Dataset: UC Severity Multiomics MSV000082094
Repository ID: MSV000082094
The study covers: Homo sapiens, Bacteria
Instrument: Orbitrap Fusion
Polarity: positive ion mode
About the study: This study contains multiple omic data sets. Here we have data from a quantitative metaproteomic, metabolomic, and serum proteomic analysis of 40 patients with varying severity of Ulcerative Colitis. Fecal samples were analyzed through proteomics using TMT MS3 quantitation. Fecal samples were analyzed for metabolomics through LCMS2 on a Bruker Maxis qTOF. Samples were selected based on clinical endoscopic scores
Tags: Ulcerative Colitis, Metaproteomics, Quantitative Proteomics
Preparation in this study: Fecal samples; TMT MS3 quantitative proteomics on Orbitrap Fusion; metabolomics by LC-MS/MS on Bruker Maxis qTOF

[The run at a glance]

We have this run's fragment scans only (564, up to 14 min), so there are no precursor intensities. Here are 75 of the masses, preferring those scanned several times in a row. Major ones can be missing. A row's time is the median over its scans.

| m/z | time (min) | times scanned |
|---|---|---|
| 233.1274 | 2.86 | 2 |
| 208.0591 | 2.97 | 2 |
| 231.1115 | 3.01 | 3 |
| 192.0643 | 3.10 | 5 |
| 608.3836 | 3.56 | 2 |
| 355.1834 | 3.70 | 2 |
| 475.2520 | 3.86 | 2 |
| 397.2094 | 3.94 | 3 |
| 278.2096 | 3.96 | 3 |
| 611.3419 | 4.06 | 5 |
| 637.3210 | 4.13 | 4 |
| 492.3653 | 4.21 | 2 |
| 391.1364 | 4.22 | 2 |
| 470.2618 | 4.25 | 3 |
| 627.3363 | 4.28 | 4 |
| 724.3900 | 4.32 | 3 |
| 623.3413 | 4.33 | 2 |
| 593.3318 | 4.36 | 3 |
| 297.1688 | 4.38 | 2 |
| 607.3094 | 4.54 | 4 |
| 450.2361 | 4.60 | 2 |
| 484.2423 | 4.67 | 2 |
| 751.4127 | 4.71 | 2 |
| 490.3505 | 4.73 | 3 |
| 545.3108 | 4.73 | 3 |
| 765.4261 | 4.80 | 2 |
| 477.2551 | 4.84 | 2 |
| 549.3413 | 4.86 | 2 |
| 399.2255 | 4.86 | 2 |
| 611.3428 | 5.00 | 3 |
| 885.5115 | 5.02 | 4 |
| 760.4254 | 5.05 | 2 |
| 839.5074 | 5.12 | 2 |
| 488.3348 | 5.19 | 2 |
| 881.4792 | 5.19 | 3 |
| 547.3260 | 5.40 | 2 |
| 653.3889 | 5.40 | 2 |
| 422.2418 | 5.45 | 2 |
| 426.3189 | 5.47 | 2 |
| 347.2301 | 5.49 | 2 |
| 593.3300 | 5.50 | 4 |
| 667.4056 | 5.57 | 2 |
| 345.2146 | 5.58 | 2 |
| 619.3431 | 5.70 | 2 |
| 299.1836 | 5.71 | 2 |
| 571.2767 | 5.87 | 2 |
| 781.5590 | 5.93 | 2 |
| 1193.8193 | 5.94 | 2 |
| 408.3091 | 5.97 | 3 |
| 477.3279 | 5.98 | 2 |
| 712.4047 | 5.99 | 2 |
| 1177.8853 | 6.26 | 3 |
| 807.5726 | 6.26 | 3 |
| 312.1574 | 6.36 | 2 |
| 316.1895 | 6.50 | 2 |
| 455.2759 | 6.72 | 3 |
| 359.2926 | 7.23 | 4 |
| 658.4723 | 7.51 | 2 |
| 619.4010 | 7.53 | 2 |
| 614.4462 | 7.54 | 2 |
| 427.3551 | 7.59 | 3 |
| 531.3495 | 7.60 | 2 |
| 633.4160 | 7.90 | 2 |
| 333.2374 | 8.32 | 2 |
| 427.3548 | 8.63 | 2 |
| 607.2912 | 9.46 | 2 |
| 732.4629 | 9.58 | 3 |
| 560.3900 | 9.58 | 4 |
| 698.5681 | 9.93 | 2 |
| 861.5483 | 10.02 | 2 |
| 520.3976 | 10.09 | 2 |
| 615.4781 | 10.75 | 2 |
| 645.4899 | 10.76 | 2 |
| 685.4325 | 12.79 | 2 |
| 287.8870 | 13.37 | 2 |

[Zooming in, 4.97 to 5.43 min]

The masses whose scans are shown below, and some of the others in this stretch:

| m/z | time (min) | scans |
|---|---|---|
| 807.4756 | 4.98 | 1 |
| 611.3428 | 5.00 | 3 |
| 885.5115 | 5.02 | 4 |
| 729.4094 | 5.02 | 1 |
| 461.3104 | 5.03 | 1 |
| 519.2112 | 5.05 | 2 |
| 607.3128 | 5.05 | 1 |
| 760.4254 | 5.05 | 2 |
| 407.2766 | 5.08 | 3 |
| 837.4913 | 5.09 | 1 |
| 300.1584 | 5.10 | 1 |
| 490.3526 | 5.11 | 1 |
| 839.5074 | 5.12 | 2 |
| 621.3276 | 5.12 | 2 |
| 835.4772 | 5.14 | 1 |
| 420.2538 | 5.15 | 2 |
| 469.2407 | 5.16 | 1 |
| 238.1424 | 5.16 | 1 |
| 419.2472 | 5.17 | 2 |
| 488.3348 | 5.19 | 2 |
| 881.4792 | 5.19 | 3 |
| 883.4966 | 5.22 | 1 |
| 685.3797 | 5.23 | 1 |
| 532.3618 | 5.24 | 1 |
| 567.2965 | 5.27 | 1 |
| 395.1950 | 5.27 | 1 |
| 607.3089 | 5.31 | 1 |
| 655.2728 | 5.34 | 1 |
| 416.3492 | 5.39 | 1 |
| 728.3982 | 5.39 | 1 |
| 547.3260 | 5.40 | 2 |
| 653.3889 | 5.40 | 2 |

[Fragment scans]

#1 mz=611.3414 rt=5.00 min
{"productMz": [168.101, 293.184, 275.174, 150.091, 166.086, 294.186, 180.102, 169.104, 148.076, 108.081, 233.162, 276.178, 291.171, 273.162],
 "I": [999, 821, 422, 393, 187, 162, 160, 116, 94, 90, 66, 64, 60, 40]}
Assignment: Tentative composition C33H47N4O7+. Likely class: Tetrapyrroles and derivatives.
Assigned peaks: 293.184 C16H25N2O3+; 291.171 C16H23N2O3+; 275.174 C16H23N2O2+; 273.162 C21H21+; 233.162 C14H21N2O+; 180.102 C10H14NO2+; 168.101 C9H14NO2+; 166.086 C9H12NO2+; 150.091 C9H12NO+; 148.076 C9H10NO+; 108.081 C7H10N+

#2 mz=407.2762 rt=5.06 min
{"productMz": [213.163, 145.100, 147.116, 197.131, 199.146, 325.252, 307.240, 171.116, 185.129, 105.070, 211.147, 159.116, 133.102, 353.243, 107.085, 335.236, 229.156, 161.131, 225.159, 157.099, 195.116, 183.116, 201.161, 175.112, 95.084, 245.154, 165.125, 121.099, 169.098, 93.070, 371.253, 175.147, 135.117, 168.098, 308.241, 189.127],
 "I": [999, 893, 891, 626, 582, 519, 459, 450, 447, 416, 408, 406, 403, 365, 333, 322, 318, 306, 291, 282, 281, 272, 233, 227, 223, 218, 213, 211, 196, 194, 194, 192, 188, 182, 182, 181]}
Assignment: Composition C24H39O5+; not identified further. Likely class: Steroids and steroid derivatives.
Assigned peaks: 335.236 C24H31O+; 325.252 C23H33O+; 307.240 C23H31+; 245.154 C16H21O2+; 229.156 C16H21O+; 213.163 C16H21+; 211.147 C16H19+; 199.146 C15H19+; 197.131 C15H17+; 195.116 C15H15+; 189.127 C13H17O+; 183.116 C14H15+; 175.147 C13H19+; 175.112 C12H15O+; 171.116 C13H15+; 165.125 C11H17O+; 161.131 C12H17+; 159.116 C12H15+; 147.116 C11H15+; 145.100 C11H13+; 135.117 C10H15+; 133.102 C10H13+; 121.099 C9H13+; 107.085 C8H11+; 105.070 C8H9+; 95.084 C7H11+; 93.070 C7H9+

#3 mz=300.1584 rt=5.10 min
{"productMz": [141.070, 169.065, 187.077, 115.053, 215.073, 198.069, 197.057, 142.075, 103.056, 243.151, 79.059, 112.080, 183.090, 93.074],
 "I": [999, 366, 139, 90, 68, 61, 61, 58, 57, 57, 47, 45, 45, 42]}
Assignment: Tentative composition C18H22NO3+. This scan alone may not settle the call.
Assigned peaks: 169.065 C12H9O+; 141.070 C11H9+; 115.053 C9H7+

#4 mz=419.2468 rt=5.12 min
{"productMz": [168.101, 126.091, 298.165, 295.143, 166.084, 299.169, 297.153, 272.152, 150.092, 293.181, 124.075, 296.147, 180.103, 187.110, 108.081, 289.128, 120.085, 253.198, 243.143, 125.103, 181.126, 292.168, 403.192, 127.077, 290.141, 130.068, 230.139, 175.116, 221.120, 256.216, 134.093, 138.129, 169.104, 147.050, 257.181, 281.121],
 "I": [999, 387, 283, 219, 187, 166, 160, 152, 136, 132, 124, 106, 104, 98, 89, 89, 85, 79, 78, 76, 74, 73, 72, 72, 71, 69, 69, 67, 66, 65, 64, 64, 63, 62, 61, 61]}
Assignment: Small ions: 150.092 C9H12NO+, 108.081 C7H10N+.

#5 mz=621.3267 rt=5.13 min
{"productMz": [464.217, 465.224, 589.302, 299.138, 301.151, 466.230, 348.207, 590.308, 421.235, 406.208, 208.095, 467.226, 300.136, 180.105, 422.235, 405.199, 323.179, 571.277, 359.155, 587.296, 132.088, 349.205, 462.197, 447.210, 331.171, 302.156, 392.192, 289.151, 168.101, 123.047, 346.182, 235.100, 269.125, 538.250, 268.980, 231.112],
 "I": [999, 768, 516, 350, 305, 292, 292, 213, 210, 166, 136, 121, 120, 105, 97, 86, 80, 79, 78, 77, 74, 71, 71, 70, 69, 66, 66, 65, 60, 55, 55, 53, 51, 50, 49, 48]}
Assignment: Ion C34H45N4O7+, likely [M+H]+ of C34H44N4O7; structure open.
Assigned peaks: 589.302 C33H41N4O6+ (CH4O lost); 538.250 C29H36N3O7+ (C5H9N lost); 466.230 C26H32N3O5+; 465.224 C28H33O6+; 462.197 C26H28N3O5+; 447.210 C23H31N2O7+; 421.235 C27H33O4+; 405.199 C21H29N2O6+; 359.155 C14H23N4O7+; 349.205 C14H29N4O6+; 348.207 C22H26N3O+; 346.182 C16H28NO7+; 331.171 C16H27O7+; 299.138 C17H19N2O3+; 289.151 C11H21N4O5+; 231.112 C13H15N2O2+; 208.095 C11H14NO3+; 168.101 C9H14NO2+

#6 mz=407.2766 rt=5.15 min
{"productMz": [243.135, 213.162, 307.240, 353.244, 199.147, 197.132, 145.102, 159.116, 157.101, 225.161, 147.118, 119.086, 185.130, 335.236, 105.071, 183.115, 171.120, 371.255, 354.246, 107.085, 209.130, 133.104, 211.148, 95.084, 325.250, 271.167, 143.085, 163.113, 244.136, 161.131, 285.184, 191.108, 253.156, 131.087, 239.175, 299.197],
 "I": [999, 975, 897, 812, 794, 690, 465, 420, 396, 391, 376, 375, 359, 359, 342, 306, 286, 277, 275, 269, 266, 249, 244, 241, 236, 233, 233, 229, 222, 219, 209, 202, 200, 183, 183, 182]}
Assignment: [M+H]+ of C24H38O5. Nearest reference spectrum 3-alpha-7-beta-12-keto, CC(CCC(=O)O)C1CCC2C3C(O)CC4CC(O)CCC4(C)C3CC(=O)C12C; the fit is partial, so an isomer is as likely. Class: Steroids and steroid derivatives.
Assigned peaks: 371.255 C24H35O3+ (2 H2O lost); 353.244 C24H33O2+ (3 H2O lost); 335.236 C24H31O+; 325.250 C23H33O+; 307.240 C23H31+; 213.162 C16H21+; 211.148 C16H19+; 209.130 C16H17+; 199.147 C15H19+; 197.132 C15H17+; 185.130 C14H17+; 183.115 C14H15+; 161.131 C12H17+; 159.116 C12H15+; 157.101 C12H13+; 143.085 C11H11+; 119.086 C9H11+; 107.085 C8H11+

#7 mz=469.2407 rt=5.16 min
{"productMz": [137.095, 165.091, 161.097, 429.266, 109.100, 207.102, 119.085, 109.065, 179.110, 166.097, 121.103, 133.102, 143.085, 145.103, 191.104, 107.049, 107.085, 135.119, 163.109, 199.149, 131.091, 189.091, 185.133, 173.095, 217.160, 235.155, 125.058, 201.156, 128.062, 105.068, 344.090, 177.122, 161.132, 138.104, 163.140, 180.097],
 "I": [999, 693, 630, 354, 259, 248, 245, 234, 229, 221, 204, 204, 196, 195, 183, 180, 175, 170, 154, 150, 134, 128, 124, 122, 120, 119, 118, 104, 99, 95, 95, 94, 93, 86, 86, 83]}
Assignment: Tentative composition C24H37O9+.
Assigned peaks: 207.102 C12H15O3+; 199.149 C15H19+; 189.091 C12H13O2+; 185.133 C14H17+; 173.095 C12H13O+; 165.091 C10H13O2+; 161.132 C12H17+; 143.085 C11H11+; 137.095 C9H13O+; 125.058 C7H9O2+; 119.085 C9H11+; 109.100 C8H13+; 109.065 C7H9O+; 107.085 C8H11+; 107.049 C7H7O+; 105.068 C8H9+

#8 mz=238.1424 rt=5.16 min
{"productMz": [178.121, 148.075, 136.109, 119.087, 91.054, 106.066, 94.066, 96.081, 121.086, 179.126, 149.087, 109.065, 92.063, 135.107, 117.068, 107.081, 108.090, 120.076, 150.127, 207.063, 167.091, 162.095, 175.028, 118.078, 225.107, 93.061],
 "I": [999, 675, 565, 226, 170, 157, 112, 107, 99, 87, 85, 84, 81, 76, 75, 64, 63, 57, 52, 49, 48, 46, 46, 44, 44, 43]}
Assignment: Ion C13H20NO3+, likely [M+H]+ of C13H19NO3; structure open. This scan alone may not settle the call.
Assigned peaks: 178.121 C11H16NO+ (C2H4O2 lost); 150.127 C10H16N+ (C3H4O3 lost); 148.075 C9H10NO+ (C4H10O2 lost); 121.086 C5H13O3+; 109.065 C7H9O+; 96.081 C6H10N+; 94.066 C6H8N+; 91.054 C7H7+

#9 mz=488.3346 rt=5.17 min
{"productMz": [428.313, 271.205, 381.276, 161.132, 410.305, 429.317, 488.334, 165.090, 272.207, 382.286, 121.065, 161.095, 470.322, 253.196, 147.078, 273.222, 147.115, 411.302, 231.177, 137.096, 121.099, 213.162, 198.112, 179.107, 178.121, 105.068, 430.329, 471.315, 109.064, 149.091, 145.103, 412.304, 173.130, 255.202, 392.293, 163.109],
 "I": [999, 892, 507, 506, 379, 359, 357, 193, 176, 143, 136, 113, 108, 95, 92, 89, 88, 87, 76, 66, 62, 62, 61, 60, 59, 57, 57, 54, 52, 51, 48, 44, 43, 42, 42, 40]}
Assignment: Ion C29H46NO5+, likely [M+H]+ of C29H45NO5; structure open. Likely class: Steroids and steroid derivatives.
Assigned peaks: 488.334 precursor; 470.322 C29H44NO4+ (H2O lost); 430.329 C27H44NO3+ (C2H2O2 lost); 428.313 C27H42NO3+ (C2H4O2 lost); 412.304 C23H42NO5+ (C6H4 lost); 410.305 C27H40NO2+ (C2H6O3 lost); 392.293 C27H38NO+; 381.276 C26H37O2+; 273.222 C19H29O+; 271.205 C19H27O+; 253.196 C19H25+; 213.162 C16H21+; 198.112 C10H16NO3+; 179.107 C11H15O2+; 178.121 C11H16NO+; 173.130 C13H17+; 165.090 C10H13O2+; 161.132 C12H17+; 161.095 C11H13O+; 147.115 C11H15+; 137.096 C9H13O+; 121.065 C8H9O+; 109.064 C7H9O+

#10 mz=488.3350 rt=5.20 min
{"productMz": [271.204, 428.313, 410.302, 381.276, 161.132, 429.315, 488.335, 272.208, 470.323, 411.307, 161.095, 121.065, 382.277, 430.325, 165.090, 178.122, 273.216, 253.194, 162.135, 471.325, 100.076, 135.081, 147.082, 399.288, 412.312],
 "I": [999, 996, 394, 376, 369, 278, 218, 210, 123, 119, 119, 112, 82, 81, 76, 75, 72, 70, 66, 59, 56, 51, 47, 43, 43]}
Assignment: Ion C29H46NO5+, likely [M+H]+ of C29H45NO5; structure open. Likely class: Steroids and steroid derivatives.
Assigned peaks: 488.335 precursor; 470.323 C29H44NO4+ (H2O lost); 428.313 C27H42NO3+ (C2H4O2 lost); 410.302 C27H40NO2+ (C2H6O3 lost); 399.288 C26H39O3+ (C3H7NO2 lost); 381.276 C26H37O2+; 271.204 C19H27O+; 253.194 C19H25+; 178.122 C11H16NO+; 165.090 C10H13O2+; 161.132 C12H17+; 161.095 C11H13O+; 135.081 C9H11O+; 121.065 C8H9O+; 100.076 C5H10NO+

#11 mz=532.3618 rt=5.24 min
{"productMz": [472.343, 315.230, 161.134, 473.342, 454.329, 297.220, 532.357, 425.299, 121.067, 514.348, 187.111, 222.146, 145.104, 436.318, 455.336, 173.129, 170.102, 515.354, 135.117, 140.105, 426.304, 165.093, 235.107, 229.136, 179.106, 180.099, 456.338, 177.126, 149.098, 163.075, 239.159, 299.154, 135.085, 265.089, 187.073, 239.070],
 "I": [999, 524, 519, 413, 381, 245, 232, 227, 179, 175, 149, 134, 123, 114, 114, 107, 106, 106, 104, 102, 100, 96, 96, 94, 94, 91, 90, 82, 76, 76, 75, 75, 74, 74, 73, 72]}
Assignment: Tentative composition C31H50NO6+.
Assigned peaks: 532.357 precursor; 514.348 C31H48NO5+ (H2O lost); 472.343 C29H46NO4+ (C2H4O2 lost); 455.336 C26H47O6+ (C5H3N lost); 454.329 C29H44NO3+ (C2H6O3 lost); 436.318 C29H42NO2+; 315.230 C21H31O2+; 297.220 C21H29O+; 239.070 C15H11O3+; 187.111 C13H15O+; 179.106 C11H15O2+; 177.126 C12H17O+; 163.075 C10H11O2+; 140.105 C8H14NO+; 135.117 C10H15+

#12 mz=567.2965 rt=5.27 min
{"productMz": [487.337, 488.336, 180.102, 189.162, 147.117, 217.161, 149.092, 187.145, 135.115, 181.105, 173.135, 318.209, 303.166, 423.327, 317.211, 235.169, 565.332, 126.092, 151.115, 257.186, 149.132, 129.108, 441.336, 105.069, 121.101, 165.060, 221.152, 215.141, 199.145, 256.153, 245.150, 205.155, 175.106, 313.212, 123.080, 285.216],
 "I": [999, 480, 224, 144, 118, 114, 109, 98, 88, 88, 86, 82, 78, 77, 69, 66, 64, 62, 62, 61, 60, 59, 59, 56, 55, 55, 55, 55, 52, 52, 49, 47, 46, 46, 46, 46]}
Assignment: Small ions: 149.132 C11H17+, 147.117 C11H15+, 126.092 C7H12NO+, 121.101 C9H13+, 105.069 C8H9+.

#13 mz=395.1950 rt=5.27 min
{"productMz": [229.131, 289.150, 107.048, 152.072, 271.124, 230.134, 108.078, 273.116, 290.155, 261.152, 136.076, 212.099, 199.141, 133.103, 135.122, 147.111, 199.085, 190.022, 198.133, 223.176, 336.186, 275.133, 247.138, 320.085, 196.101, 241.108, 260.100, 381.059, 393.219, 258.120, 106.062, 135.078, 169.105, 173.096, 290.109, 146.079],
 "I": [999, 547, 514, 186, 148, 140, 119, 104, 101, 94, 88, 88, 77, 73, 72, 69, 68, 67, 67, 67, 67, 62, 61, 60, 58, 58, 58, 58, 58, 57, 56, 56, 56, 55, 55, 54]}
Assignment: Tentative composition C23H27N2O4+.
Assigned peaks: 229.131 C14H17N2O+; 199.085 C12H11N2O+; 173.096 C12H13O+; 136.076 C8H10NO+; 107.048 C7H7O+

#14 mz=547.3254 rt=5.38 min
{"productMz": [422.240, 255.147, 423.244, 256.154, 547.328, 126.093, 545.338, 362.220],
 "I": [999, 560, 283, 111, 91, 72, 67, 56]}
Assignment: Ion C32H43N4O4+, likely [M+H]+ of C32H42N4O4; structure open. Likely class: Tetrapyrroles and derivatives.
Assigned peaks: 547.328 precursor; 422.240 C25H32N3O3+; 362.220 C23H28N3O+; 256.154 C13H22NO4+; 255.147 C16H19N2O+

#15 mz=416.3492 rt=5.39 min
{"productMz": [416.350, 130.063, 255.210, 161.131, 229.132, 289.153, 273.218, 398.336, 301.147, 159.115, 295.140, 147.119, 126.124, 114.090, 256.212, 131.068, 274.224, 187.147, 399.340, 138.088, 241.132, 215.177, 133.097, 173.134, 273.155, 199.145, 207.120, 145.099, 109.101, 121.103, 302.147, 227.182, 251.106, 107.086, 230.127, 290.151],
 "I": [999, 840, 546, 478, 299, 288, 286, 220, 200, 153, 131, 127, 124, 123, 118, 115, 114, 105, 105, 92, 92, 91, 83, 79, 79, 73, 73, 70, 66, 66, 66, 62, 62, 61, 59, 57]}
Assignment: Tentatively Tomatidine, CC1CCC2(NC1)OC1CC3C4CCC5CC(O)CCC5(C)C4CCC3(C)C1C2C (C27H45NO2, [M+H]+).

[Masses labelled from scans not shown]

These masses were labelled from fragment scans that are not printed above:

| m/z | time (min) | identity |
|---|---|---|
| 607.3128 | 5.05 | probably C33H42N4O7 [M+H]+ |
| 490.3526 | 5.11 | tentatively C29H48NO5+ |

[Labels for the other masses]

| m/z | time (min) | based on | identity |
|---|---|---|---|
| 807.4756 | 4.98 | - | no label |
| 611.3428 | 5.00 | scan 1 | tentatively C33H47N4O7+ |
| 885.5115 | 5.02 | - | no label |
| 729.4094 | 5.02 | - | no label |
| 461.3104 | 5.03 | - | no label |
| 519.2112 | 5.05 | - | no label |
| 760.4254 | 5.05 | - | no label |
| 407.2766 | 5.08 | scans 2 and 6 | tentatively 3-alpha-7-beta-12-keto or an isomer, C24H38O5 [M+H]+ |
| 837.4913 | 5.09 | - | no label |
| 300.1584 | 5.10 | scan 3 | tentatively C18H22NO3+ |
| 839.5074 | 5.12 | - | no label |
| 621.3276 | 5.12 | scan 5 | probably C34H44N4O7 [M+H]+ |
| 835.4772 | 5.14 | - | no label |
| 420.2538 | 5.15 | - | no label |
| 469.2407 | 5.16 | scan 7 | tentatively C24H37O9+ |
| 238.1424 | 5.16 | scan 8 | probably C13H19NO3 [M+H]+ |
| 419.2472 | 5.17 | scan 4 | no label |
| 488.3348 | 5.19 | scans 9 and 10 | probably C29H45NO5 [M+H]+ |
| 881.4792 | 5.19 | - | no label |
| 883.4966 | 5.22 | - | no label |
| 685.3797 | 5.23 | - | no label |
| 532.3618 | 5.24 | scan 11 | tentatively C31H50NO6+ |
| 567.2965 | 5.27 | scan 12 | no label |
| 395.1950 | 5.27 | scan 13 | tentatively C23H27N2O4+ |
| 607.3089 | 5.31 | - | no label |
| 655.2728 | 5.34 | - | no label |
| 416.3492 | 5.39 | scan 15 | tentatively Tomatidine, C27H45NO2 [M+H]+ |
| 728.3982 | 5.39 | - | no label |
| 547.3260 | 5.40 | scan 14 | probably C32H42N4O4 [M+H]+ |
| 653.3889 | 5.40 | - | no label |